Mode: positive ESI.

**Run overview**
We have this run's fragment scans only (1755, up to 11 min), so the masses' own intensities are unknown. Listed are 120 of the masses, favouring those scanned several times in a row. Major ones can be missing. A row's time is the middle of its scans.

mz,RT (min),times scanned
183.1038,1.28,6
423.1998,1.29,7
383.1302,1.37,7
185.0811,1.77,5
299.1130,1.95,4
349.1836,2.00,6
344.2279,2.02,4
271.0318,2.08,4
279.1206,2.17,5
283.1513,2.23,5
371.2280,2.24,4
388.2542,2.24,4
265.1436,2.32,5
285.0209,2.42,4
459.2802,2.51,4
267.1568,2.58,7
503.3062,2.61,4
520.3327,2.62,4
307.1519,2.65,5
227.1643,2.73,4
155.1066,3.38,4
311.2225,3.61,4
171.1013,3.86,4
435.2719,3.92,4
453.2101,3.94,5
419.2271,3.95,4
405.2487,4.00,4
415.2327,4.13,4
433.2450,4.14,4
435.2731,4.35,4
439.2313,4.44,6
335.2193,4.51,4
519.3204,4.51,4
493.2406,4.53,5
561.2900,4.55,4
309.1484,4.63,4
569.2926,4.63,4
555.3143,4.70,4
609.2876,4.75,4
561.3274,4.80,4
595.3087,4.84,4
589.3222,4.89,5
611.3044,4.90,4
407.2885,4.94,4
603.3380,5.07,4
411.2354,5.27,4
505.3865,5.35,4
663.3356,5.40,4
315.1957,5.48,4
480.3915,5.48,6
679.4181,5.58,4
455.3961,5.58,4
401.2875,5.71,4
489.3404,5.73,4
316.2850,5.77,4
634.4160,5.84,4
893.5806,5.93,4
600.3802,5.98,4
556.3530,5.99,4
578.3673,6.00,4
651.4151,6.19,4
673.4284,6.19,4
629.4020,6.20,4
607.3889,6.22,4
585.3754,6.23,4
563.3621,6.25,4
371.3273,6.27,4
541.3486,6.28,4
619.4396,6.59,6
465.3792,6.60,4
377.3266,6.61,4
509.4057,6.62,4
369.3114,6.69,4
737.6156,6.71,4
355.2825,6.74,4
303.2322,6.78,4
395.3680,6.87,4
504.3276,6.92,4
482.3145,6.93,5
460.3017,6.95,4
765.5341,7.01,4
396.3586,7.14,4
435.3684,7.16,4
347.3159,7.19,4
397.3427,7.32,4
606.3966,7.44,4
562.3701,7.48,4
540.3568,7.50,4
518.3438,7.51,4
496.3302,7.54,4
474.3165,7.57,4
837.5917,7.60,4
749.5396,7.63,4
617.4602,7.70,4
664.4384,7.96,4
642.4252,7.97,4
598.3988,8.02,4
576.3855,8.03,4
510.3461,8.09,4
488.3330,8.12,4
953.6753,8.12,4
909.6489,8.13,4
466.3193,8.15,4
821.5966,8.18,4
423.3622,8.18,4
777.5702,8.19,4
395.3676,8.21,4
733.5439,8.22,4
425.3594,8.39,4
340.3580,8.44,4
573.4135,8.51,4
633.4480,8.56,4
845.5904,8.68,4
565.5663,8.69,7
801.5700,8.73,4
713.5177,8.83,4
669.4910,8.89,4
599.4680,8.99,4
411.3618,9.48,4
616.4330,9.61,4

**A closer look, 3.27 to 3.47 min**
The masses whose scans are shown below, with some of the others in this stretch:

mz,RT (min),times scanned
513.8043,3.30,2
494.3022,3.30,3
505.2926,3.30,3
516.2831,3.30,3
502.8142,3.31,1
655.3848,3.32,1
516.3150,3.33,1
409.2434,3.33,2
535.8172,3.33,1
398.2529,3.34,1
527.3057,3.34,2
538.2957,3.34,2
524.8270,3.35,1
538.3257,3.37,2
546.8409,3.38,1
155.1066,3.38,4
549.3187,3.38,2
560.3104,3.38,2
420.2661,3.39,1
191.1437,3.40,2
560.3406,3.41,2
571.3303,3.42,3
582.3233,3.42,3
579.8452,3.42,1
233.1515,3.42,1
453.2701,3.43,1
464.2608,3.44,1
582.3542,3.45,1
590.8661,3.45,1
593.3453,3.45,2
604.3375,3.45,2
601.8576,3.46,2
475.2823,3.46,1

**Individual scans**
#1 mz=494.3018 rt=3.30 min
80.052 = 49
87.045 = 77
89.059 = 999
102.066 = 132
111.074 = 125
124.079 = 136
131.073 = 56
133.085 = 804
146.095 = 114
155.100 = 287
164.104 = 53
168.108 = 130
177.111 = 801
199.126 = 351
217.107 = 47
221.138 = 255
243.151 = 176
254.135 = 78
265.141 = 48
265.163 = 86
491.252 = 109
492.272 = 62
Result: By mass alone: 102.066 C3H8N3O+, 89.059 C4H9O2+.

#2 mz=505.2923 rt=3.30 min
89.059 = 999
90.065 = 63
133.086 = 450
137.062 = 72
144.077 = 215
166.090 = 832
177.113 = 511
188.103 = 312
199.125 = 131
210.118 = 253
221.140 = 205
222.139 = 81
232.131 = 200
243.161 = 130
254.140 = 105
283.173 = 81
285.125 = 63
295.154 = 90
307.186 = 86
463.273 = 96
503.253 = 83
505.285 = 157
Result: By mass alone: 144.077 C5H10N3O2+, 133.086 C6H13O3+, 89.059 C4H9O2+.

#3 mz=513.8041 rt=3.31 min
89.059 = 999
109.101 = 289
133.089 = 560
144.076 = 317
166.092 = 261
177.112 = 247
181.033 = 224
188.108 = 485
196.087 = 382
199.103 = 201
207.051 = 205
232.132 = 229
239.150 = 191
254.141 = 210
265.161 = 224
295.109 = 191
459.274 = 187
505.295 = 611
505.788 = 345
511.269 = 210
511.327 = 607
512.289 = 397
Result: By mass alone: 144.076 C5H10N3O2+, 109.101 C8H13+.

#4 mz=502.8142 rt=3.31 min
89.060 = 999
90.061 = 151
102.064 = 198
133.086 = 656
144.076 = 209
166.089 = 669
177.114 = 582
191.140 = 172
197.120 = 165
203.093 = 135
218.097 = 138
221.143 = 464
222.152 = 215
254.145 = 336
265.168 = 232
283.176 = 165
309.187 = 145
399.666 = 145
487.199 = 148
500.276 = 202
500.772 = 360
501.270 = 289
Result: By mass alone: 144.076 C5H10N3O2+, 133.086 C6H13O3+.

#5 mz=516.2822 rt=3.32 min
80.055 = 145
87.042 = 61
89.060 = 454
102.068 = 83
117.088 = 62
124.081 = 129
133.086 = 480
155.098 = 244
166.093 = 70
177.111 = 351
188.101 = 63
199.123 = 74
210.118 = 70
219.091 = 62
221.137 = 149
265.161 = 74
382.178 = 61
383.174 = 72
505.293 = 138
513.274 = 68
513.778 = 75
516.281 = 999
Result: Best ion formula, uncertain: C22H46NO10S+. This scan alone may not settle the call.

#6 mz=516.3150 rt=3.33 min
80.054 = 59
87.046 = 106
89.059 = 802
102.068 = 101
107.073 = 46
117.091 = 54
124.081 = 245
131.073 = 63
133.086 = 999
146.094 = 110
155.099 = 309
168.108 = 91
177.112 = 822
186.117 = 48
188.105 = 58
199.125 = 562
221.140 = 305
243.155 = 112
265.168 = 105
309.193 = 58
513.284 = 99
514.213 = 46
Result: Best ion formula, uncertain: C26H46NO9+. This scan alone may not settle the call.
Peaks: m/z 89.059 C4H9O2+; m/z 117.091 C6H13O2+; m/z 133.086 C6H13O3+; m/z 177.112 C8H17O4+; m/z 221.140 C13H19NO2+•

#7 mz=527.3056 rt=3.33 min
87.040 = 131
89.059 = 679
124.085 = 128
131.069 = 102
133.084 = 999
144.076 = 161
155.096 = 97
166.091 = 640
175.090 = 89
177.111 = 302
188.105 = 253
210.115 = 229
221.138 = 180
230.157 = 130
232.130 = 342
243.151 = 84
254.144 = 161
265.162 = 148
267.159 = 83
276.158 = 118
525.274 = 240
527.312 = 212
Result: Best ion formula, uncertain: C24H47O12+. This scan alone may not settle the call.

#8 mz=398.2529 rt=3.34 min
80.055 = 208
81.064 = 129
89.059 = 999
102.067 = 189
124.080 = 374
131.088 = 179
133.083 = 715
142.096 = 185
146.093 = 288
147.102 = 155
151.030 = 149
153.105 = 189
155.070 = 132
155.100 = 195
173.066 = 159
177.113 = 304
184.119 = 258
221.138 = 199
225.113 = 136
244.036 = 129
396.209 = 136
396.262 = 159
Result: Best ion formula, uncertain: C21H36NO6+. Much of the strong signal is not assigned to this ion.

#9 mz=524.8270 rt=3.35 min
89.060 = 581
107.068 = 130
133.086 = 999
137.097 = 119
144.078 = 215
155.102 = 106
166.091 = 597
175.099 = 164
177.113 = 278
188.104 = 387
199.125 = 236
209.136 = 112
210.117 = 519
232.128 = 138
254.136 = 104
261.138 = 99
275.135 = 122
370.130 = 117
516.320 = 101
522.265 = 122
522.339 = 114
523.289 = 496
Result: By mass alone: 137.097 C9H13O+, 89.060 C4H9O2+.

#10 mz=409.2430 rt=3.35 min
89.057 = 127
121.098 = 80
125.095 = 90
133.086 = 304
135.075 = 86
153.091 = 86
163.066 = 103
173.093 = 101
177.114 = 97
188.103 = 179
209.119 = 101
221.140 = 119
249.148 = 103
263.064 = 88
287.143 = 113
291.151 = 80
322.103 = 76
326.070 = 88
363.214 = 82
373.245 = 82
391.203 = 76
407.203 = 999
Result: Best ion formula, uncertain: C19H37O9+. This scan alone may not settle the call.

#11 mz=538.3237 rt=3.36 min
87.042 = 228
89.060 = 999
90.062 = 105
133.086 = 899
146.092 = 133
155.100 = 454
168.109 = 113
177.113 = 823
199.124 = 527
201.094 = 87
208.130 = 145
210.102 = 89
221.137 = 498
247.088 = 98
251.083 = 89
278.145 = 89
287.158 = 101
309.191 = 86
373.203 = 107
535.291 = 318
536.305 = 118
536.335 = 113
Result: By mass alone: 146.092 C5H12N3O2+, 133.086 C6H13O3+, 89.060 C4H9O2+.

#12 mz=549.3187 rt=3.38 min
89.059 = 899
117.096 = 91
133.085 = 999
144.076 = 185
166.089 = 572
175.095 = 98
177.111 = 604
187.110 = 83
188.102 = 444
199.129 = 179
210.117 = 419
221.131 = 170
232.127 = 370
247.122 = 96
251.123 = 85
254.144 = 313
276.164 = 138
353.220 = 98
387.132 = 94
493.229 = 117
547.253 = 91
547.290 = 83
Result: By mass alone: 144.076 C5H10N3O2+, 89.059 C4H9O2+.

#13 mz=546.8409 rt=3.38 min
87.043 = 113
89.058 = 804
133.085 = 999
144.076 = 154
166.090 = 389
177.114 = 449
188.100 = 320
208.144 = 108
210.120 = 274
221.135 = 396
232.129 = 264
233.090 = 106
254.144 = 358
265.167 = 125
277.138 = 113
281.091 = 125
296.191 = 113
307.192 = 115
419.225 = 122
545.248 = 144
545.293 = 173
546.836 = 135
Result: By mass alone: 144.076 C5H10N3O2+, 87.043 C4H7O2+.

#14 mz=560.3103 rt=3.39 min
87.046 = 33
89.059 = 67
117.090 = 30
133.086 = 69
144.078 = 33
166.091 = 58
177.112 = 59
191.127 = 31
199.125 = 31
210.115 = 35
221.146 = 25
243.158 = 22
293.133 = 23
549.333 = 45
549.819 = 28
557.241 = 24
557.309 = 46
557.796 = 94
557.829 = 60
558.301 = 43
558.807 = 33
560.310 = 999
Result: By mass alone: 133.086 C6H13O3+, 89.059 C4H9O2+.

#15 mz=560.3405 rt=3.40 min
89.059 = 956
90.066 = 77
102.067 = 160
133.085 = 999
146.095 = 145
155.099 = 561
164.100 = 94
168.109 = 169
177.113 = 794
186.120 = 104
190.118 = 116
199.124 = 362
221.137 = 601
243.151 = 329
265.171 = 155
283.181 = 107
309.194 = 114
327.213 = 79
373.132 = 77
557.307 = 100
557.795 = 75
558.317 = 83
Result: Best ion formula, uncertain: C28H50NO10+. This scan alone may not settle the call.
Peaks: m/z 89.059 C4H9O2+; m/z 133.085 C6H13O3+; m/z 146.095 C10H12N+; m/z 177.113 C8H17O4+; m/z 221.137 C10H21O5+; m/z 309.194 C17H27NO4+•

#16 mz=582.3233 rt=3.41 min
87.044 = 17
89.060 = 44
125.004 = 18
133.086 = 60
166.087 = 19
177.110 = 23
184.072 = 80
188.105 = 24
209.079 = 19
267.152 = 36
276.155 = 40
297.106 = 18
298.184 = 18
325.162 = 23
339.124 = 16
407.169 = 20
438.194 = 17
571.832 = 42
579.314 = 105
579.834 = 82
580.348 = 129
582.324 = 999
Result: By mass alone: 133.086 C6H13O3+, 89.060 C4H9O2+, 87.044 C4H7O2+.

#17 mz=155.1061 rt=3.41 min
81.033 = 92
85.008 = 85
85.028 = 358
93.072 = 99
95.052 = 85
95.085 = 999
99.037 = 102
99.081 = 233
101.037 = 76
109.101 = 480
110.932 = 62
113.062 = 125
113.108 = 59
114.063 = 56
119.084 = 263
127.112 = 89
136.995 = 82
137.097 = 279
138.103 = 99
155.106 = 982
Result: C9H15O2+; most likely C9H14O2 as [M+H]+. No structure assigned. Likely class: Lactones. This scan alone may not settle the call.
Chance of each structure for C9H14O2 [M+H]+: Octahydrocoumarin, trans-(-)-, O=C1CCC2CCCCC2O1 (0.30); 5-pent-1-enyloxolan-2-one, CCCC=CC1CCC(=O)O1 (0.16); 5-(3-methylbut-1-enyl)oxolan-2-one, CC(C)C=CC1CCC(=O)O1 (0.04); 5-(2,2-dimethylcyclopropyl)oxolan-2-one, CC1(C)CC1C1CCC(=O)O1 (0.03); none of these (0.47)
Peaks: m/z 81.033 C5H5O+ (C4H10O lost); m/z 85.028 C4H5O2+ (C5H10 lost); m/z 95.085 C7H11+ (C2H4O2 lost); m/z 99.081 C6H11O+ (C3H4O lost); m/z 109.101 C8H13+ (CH2O2 lost); m/z 127.112 C8H15O+ (CO lost); m/z 137.097 C9H13O+ (H2O lost); m/z 155.106 C9H15O2+ precursor

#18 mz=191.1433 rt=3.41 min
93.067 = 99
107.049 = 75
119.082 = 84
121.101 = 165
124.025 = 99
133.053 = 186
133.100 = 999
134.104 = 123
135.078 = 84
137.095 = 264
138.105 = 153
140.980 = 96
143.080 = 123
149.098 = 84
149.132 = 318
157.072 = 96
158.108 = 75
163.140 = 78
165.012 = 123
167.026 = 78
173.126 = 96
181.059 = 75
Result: Best ion formula, uncertain: C13H19O+.
Chance of each structure for C13H18O [M+H]+: C=CC=CC1=C(C)C(=O)CCC1(C)C (0.11); Megastigmatrienone, C=CC=CC1C(C)=CC(=O)CC1(C)C (0.09); 4-(2,6,6-trimethylcyclohexa-2,4-dien-1-yl)but-3-en-2-one, CC(=O)C=CC1C(C)=CC=CC1(C)C (0.03); none of these (0.77)
Peaks: m/z 107.049 C7H7O+ (C6H12 lost); m/z 121.101 C9H13+ (C4H6O lost); m/z 133.100 C10H13+ (C3H6O lost); m/z 137.095 C9H13O+ (C4H6 lost); m/z 149.132 C11H17+ (C2H2O lost)

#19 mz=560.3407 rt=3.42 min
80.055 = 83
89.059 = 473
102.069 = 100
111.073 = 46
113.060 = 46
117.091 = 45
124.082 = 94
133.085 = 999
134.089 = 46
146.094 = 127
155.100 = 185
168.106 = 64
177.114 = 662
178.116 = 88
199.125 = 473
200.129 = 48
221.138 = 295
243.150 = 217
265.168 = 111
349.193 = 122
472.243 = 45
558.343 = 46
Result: Best ion formula, uncertain: C28H50NO10+. This scan alone may not settle the call.
Peaks: m/z 89.059 C4H9O2+; m/z 113.060 C6H9O2+; m/z 117.091 C6H13O2+; m/z 133.085 C6H13O3+; m/z 177.114 C11H15NO+•; m/z 221.138 C10H21O5+

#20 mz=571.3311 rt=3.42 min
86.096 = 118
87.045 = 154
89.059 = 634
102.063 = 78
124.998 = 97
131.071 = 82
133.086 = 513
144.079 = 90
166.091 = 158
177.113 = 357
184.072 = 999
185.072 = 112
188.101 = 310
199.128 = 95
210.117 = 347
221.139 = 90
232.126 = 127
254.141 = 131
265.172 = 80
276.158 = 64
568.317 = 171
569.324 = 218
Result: By mass alone: 133.086 C6H13O3+, 131.071 C6H11O3+, 89.059 C4H9O2+, 86.096 C5H12N+.

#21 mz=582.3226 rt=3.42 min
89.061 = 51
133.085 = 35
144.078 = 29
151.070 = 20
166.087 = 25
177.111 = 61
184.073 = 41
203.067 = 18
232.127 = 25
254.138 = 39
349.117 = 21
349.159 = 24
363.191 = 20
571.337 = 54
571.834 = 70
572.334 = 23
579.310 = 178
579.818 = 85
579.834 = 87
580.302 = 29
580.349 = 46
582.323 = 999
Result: Best ion formula, uncertain: C28H49NNaO10+. Another ion of the same compound would help confirm this.

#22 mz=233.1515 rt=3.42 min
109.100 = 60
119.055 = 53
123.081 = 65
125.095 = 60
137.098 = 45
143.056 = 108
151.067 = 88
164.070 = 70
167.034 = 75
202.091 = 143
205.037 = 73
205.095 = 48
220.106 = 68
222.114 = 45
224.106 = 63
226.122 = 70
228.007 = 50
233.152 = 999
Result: The ion is C13H22NaO2+. Another ion of the same compound would help confirm this.

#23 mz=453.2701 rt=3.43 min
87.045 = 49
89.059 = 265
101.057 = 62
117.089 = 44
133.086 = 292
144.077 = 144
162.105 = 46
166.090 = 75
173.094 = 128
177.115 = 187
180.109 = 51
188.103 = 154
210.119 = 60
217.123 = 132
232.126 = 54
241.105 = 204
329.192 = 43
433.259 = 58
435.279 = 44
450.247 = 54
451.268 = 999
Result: Best ion formula, uncertain: C21H41O10+. This scan alone may not settle the call.

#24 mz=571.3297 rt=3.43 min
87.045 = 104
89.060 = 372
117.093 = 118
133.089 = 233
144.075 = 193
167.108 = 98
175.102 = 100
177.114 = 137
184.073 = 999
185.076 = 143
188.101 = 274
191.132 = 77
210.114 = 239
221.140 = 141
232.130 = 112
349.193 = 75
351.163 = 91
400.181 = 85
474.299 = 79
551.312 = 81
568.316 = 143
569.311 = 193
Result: By mass alone: 89.060 C4H9O2+.

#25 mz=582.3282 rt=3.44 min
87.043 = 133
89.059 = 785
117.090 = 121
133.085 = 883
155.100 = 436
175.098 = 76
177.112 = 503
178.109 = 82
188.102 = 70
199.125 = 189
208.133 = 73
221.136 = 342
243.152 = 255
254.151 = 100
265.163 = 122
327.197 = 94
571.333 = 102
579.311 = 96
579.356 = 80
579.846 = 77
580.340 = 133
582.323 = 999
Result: By mass alone: 89.059 C4H9O2+.

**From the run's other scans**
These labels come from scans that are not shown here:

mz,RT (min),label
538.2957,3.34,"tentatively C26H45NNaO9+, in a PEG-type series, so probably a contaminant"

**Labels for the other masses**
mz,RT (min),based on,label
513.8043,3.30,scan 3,unlabelled
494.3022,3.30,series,"likely a PEG-type polymer or detergent, in a series with steps of C2H4O"
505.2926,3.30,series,"likely a PEG-type polymer or detergent, in a series with steps of C2H4O"
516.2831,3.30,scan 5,"tentatively C22H46NO10S+, in a PEG-type series, so probably a contaminant"
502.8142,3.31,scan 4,unlabelled
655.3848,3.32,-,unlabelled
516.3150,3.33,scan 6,"tentatively C26H46NO9+, in a PEG-type series, so probably a contaminant"
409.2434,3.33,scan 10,tentatively C19H37O9+
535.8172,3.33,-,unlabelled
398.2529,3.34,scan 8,tentatively C21H36NO6+ (the spectrum may be mixed)
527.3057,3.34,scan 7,"tentatively C24H47O12+, in a PEG-type series, so probably a contaminant"
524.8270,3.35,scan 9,unlabelled
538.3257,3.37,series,"likely a PEG-type polymer or detergent, in a series with steps of C2H4O"
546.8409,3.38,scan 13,unlabelled
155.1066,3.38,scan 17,probably C9H14O2 [M+H]+
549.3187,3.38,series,"likely a PEG-type polymer or detergent, in a series with steps of C2H4O"
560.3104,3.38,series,"likely a PEG-type polymer or detergent, in a series with steps of C2H4O"
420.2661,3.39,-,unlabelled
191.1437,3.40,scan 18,tentatively C13H19O+
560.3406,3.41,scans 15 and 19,"tentatively C28H50NO10+, in a PEG-type series, so probably a contaminant"
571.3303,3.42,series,"likely a PEG-type polymer or detergent, in a series with steps of C2H4O"
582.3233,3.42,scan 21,"tentatively C28H49NNaO10+, in a PEG-type series, so probably a contaminant"
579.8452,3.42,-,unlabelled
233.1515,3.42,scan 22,probably C13H22NaO2+
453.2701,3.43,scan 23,tentatively C21H41O10+
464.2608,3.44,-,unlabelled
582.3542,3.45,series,"likely a PEG-type polymer or detergent, in a series with steps of C2H4O"
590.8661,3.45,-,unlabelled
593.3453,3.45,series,"likely a PEG-type polymer or detergent, in a series with steps of C2H4O"
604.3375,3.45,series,"likely a PEG-type polymer or detergent, in a series with steps of C2H4O"
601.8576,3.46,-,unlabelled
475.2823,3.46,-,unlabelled